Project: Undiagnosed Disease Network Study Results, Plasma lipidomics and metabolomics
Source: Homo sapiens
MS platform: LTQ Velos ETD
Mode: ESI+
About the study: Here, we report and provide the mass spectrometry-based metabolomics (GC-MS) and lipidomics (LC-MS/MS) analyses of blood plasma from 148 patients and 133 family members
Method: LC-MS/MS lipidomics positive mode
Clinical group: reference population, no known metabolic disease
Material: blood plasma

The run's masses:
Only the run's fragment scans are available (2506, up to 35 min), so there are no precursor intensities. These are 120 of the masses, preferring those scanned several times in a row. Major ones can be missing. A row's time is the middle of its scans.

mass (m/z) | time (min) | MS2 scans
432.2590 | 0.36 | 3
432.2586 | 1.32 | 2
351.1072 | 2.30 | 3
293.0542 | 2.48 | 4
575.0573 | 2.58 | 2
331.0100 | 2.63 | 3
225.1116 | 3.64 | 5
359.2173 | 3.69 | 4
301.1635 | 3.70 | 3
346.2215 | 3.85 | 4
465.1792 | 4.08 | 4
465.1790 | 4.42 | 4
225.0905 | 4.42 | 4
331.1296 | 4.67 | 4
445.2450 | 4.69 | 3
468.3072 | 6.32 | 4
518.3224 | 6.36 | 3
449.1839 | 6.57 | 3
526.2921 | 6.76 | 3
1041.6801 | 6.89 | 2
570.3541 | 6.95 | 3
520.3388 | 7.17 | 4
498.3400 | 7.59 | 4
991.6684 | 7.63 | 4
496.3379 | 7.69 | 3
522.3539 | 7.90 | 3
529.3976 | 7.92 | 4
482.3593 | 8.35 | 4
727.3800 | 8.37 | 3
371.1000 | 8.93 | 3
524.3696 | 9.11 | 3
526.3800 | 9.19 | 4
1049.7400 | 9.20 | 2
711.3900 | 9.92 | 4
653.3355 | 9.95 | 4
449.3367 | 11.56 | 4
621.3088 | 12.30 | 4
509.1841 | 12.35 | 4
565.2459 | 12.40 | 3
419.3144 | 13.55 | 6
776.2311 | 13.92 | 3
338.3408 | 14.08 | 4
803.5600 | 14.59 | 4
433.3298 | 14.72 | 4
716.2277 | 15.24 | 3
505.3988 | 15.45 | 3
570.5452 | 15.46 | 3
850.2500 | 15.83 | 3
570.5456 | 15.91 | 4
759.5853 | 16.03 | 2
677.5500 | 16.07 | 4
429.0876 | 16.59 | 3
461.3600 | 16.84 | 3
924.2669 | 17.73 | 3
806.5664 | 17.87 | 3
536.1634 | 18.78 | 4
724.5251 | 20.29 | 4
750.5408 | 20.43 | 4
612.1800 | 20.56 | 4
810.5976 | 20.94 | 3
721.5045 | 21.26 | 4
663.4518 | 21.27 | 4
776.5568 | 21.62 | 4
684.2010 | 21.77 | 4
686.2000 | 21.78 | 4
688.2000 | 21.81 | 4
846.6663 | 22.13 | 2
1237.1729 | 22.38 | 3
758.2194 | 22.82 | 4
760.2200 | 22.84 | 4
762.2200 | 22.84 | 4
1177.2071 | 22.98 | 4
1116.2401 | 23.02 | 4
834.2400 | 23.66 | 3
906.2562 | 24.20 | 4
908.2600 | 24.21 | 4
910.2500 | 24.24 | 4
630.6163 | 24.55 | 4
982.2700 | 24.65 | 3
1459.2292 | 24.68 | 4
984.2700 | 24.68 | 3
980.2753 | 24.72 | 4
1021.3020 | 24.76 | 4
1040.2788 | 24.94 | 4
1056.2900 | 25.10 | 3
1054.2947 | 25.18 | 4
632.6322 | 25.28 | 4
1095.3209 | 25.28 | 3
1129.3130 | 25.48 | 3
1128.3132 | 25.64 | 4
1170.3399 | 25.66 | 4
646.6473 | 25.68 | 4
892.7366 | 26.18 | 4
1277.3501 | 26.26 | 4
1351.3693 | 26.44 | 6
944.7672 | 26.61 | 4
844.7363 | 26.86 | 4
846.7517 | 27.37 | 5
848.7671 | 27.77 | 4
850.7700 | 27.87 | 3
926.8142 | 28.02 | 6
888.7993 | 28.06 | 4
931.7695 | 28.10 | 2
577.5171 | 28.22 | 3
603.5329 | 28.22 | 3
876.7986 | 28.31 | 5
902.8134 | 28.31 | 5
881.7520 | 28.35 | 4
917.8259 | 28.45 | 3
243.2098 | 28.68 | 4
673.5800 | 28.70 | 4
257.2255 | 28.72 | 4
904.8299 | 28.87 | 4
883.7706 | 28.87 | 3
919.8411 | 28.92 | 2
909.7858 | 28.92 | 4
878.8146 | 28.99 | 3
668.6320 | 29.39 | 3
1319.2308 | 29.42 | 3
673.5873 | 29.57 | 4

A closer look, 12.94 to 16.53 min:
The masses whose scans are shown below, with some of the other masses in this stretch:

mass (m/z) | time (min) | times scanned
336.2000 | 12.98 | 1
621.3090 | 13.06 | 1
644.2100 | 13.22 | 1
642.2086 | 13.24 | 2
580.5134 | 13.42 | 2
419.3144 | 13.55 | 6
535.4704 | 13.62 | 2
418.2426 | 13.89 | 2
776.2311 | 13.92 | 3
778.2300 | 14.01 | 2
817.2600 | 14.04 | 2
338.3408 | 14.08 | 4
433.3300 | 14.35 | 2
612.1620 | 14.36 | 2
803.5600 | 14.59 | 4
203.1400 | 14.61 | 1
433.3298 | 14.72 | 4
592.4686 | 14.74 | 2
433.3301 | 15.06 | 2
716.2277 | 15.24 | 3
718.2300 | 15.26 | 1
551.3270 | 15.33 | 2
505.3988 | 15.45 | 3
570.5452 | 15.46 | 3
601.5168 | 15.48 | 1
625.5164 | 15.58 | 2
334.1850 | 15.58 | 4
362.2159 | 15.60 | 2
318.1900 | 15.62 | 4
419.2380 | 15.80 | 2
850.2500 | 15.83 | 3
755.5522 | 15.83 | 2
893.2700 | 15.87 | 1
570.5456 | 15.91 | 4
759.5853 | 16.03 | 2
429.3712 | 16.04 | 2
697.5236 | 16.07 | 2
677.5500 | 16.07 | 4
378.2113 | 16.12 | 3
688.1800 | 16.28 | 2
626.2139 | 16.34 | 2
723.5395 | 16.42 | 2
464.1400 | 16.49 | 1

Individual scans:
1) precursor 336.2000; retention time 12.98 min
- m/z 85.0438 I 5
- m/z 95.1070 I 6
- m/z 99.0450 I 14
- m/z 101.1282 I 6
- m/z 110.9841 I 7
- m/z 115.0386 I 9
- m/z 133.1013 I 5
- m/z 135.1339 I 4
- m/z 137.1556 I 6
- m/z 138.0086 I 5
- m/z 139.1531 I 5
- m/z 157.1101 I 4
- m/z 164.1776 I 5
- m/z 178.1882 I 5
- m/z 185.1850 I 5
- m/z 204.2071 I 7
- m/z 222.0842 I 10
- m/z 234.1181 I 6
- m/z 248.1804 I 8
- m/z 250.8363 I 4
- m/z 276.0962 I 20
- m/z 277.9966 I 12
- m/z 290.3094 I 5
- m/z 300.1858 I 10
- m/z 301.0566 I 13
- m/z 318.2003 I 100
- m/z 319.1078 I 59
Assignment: Ion formula probably C15H30NO7+. This ion alone may not settle the call.

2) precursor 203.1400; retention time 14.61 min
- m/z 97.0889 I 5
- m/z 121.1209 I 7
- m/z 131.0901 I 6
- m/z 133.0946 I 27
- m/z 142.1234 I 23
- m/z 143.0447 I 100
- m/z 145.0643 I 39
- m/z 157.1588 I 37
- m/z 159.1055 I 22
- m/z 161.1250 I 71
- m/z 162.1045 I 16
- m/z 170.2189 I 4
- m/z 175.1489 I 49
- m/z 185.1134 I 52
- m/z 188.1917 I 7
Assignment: Unknown.

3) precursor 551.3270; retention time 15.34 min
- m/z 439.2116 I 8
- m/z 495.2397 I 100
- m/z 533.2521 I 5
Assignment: The ion is C34H48O4P+. This scan alone may not settle the call. Much of the strong signal is not assigned to this ion.

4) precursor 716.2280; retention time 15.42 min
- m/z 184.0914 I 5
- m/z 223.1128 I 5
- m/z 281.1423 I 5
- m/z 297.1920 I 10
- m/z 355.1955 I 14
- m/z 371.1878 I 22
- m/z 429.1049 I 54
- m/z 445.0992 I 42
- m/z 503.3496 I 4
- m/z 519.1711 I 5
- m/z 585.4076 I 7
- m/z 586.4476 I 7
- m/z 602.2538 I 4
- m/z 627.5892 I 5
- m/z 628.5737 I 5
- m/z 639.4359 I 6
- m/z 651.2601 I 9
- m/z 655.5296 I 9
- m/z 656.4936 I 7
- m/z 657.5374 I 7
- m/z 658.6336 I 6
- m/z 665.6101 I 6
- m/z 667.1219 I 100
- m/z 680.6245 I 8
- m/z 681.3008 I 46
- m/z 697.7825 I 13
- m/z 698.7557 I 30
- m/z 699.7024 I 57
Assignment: Likely siloxane background ion. This scan alone may not settle the call.

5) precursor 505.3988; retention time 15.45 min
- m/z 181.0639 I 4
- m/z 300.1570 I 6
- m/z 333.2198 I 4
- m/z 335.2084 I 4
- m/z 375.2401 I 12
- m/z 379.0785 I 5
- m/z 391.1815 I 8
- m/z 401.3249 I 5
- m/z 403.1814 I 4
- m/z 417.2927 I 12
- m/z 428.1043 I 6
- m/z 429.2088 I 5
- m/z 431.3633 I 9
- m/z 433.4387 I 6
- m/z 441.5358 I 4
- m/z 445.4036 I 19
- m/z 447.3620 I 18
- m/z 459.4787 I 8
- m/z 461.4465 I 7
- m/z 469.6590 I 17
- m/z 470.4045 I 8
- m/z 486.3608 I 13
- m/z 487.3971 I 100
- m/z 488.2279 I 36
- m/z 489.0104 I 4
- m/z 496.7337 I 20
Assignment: Ion formula probably C30H53N2O4+. This scan alone may not settle the call.

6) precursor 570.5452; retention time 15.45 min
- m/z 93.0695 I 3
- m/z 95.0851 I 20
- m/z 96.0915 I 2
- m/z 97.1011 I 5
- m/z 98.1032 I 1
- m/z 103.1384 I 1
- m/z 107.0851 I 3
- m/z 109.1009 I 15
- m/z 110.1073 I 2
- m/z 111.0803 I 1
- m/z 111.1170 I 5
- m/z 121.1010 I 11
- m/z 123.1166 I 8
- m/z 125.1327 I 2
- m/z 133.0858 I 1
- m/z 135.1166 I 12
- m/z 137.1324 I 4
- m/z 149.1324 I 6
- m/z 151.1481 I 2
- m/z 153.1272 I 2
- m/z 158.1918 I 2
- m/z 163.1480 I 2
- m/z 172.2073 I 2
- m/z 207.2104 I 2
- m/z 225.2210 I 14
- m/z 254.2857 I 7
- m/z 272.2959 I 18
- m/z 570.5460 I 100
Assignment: Low-mass fragments fit 163.1480 C12H19+, 153.1272 C10H17O+, 151.1481 C11H19+, 149.1324 C11H17+, 137.1324 C10H17+, 135.1166 C10H15+, 133.0858 C6H13O3+, 125.1327 C9H17+, 123.1166 C9H15+, 121.1010 C9H13+, 111.1170 C8H15+, 111.0803 C7H11O+, 109.1009 C8H13+, 107.0851 C8H11+, 97.1011 C7H13+, 95.0851 C7H11+, 93.0695 C7H9+.

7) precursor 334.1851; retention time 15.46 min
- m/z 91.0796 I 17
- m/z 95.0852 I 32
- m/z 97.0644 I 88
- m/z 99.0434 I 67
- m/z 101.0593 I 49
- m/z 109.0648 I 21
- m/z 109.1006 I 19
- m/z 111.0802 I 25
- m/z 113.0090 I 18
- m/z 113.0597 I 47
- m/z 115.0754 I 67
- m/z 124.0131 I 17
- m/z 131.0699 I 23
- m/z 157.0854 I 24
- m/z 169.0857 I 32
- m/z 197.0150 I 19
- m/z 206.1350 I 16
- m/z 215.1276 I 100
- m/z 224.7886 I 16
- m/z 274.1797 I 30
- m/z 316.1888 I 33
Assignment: Ion formula probably C15H28NO7+. This spectrum alone may not be enough to confirm it.
Assigned peaks: 95.0852 C7H11+; 97.0644 C6H9O+; 99.0434 C5H7O2+; 101.0593 C5H9O2+; 109.0648 C7H9O+; 109.1006 C8H13+; 111.0802 C7H11O+; 113.0597 C6H9O2+; 115.0754 C6H11O2+; 131.0699 C6H11O3+; 157.0854 C8H13O3+; 169.0857 C9H13O3+; 215.1276 C11H19O4+

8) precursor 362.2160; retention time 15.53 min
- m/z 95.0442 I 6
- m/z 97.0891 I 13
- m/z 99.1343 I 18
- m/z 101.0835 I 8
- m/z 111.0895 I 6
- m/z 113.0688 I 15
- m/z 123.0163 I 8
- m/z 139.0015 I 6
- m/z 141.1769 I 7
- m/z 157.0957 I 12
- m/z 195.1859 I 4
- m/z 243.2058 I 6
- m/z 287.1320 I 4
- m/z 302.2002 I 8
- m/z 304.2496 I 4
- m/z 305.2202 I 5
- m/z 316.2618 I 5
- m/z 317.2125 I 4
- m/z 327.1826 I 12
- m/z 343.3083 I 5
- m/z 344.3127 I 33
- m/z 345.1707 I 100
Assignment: The ion is C17H32NO7+. This scan alone may not settle the call.

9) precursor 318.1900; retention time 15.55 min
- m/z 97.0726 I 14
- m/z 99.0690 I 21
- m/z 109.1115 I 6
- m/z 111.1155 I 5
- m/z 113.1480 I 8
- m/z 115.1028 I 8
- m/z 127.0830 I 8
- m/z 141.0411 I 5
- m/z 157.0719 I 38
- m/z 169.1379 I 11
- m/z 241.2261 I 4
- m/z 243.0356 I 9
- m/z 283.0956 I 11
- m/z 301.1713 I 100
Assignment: Ion formula probably C15H28NO6+. This scan alone may not settle the call.

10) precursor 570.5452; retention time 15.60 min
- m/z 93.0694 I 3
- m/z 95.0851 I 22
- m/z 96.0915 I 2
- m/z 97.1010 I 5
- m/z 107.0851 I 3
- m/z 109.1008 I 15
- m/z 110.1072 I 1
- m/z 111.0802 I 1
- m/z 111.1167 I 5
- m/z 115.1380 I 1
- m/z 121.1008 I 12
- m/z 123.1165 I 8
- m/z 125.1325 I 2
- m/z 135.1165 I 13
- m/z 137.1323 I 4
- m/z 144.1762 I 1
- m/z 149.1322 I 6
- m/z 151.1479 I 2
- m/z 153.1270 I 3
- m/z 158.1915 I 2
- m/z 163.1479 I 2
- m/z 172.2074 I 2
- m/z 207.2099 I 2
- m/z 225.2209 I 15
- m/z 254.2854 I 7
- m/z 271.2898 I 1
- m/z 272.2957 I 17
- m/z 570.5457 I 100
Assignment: Low-mass fragments fit 163.1479 C12H19+, 153.1270 C10H17O+, 151.1479 C11H19+, 149.1322 C11H17+, 137.1323 C10H17+, 135.1165 C10H15+, 125.1325 C9H17+, 123.1165 C9H15+, 121.1008 C9H13+, 111.1167 C8H15+, 109.1008 C8H13+, 107.0851 C8H11+, 97.1010 C7H13+, 95.0851 C7H11+, 93.0694 C7H9+.

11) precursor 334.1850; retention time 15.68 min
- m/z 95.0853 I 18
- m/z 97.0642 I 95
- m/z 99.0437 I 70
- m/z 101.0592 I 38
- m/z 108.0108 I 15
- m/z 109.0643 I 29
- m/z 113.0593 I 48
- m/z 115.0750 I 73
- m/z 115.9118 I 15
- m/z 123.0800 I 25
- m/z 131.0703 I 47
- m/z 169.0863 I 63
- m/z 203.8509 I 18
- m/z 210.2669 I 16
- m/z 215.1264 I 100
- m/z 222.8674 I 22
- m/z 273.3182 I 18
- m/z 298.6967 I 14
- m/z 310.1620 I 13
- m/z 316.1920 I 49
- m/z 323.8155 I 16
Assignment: Ion formula probably C15H28NO7+. This spectrum alone may not be enough to confirm it.
Assigned peaks: 95.0853 C7H11+; 97.0642 C6H9O+; 99.0437 C5H7O2+; 101.0592 C5H9O2+; 109.0643 C7H9O+; 113.0593 C6H9O2+; 115.0750 C6H11O2+; 123.0800 C8H11O+; 131.0703 C6H11O3+; 169.0863 C9H13O3+; 215.1264 C11H19O4+

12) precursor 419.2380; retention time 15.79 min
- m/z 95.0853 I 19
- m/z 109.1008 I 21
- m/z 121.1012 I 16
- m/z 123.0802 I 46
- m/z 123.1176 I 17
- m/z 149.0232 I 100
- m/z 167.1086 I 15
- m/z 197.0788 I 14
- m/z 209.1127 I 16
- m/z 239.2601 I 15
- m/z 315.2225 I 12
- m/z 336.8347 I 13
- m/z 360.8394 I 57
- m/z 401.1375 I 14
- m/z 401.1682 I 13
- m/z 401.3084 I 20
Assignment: Low-mass fragments fit 123.0802 C8H11O+, 121.1012 C9H13+, 109.1008 C8H13+, 95.0853 C7H11+.

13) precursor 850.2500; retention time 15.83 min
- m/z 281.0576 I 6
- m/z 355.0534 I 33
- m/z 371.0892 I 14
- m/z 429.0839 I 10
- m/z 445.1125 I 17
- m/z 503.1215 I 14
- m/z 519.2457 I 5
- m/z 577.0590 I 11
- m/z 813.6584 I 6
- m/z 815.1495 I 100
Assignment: Likely siloxane background ion. This scan alone may not settle the call.

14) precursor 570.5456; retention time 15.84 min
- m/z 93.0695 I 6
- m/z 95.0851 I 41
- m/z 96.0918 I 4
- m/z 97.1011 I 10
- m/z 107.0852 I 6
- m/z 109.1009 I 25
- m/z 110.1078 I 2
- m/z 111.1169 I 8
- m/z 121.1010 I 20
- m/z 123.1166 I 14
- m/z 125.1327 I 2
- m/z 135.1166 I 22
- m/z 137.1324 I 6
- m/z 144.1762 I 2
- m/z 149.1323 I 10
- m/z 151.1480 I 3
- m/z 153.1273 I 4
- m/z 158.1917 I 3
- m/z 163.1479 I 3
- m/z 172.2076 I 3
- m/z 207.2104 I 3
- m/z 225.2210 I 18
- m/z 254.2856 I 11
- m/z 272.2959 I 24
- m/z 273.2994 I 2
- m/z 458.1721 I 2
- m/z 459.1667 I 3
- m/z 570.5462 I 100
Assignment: Low-mass fragments fit 163.1479 C12H19+, 153.1273 C10H17O+, 151.1480 C11H19+, 149.1323 C11H17+, 137.1324 C10H17+, 135.1166 C10H15+, 125.1327 C9H17+, 123.1166 C9H15+, 121.1010 C9H13+, 111.1169 C8H15+, 109.1009 C8H13+, 107.0852 C8H11+, 97.1011 C7H13+, 95.0851 C7H11+, 93.0695 C7H9+.

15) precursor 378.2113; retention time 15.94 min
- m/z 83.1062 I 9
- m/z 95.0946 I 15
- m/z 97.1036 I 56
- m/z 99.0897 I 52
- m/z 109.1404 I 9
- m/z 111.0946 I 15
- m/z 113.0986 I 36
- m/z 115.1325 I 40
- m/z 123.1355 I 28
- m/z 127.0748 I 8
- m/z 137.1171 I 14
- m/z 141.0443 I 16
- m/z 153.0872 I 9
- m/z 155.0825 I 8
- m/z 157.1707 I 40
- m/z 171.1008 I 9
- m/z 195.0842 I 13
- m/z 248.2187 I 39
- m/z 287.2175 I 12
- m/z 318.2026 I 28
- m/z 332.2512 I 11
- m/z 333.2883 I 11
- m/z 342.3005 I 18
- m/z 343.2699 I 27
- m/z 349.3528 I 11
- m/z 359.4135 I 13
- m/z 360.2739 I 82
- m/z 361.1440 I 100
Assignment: Low-mass fragments fit 141.0443 C9H5N2+, 127.0748 C7H11O2+.

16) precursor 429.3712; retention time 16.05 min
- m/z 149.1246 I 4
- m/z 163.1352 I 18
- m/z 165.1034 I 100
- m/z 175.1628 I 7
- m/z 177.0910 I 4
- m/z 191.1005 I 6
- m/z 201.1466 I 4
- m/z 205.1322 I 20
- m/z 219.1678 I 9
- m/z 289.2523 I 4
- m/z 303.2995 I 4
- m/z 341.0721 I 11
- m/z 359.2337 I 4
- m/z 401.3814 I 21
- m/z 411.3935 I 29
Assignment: Ion formula probably C29H49O2+. This scan alone may not settle the call. Much of the strong signal is not assigned to this ion.

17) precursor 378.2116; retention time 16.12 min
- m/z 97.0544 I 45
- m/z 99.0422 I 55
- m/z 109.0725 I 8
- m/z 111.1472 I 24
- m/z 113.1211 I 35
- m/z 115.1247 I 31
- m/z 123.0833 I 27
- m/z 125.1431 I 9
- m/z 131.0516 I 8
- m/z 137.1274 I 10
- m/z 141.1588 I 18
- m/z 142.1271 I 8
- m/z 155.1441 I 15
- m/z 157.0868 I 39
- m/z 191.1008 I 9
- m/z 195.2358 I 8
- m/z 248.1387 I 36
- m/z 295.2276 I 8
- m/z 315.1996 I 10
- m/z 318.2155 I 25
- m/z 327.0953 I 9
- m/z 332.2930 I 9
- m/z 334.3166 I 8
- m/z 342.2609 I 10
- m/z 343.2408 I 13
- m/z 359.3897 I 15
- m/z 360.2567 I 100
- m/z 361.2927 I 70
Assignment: Ion formula probably C17H32NO8+. This scan alone may not settle the call.

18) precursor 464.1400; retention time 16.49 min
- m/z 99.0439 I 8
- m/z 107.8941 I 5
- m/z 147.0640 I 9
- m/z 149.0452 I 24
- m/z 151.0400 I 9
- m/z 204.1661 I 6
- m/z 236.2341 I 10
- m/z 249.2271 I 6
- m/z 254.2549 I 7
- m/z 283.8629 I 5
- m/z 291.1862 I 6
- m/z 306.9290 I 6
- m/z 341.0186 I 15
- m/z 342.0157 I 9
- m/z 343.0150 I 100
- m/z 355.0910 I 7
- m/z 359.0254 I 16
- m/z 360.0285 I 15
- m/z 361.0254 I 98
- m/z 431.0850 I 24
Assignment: Low-mass fragments fit 149.0452 C6H5N4O+, 99.0439 C5H7O2+.

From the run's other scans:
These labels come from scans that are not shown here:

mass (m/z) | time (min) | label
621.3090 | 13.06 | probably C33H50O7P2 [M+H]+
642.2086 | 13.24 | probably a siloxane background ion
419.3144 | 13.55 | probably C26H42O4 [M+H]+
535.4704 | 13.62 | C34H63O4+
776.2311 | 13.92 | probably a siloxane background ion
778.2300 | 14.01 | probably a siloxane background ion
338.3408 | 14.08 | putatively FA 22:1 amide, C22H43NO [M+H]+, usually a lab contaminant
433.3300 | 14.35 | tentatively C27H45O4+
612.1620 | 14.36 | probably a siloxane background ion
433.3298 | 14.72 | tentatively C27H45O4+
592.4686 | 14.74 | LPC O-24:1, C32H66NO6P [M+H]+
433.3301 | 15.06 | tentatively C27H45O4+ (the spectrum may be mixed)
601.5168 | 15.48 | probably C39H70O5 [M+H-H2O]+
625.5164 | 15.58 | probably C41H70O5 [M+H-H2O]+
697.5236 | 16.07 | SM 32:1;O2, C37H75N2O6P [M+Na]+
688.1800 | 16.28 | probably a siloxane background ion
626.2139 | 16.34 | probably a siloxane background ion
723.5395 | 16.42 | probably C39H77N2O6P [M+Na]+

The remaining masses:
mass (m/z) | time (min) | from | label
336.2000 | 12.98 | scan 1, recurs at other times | tentatively C15H30NO7+ (perhaps background, or a peak's tail)
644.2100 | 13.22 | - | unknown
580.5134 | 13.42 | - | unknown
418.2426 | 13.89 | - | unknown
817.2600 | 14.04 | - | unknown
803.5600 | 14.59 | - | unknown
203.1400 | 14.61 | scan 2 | unknown
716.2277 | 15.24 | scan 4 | probably a siloxane background ion
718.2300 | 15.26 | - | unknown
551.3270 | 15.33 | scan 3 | probably C34H48O4P+ (the spectrum may be mixed)
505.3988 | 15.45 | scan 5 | tentatively C30H53N2O4+
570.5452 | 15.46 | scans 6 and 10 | unknown
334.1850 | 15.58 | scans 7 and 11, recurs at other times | tentatively C15H28NO7+ (perhaps background, or a peak's tail)
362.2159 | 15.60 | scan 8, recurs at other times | probably C17H32NO7+ (perhaps background, or a peak's tail)
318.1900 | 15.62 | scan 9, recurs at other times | tentatively C15H28NO6+ (perhaps background, or a peak's tail)
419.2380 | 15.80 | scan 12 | unknown
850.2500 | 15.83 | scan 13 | probably a siloxane background ion
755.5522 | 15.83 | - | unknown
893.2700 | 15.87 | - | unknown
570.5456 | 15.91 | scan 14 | unknown
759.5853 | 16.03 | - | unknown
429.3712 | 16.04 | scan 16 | tentatively C29H49O2+ (the spectrum may be mixed)
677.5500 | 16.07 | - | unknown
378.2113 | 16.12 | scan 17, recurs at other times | tentatively C17H32NO8+ (perhaps background, or a peak's tail)
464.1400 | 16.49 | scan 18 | unknown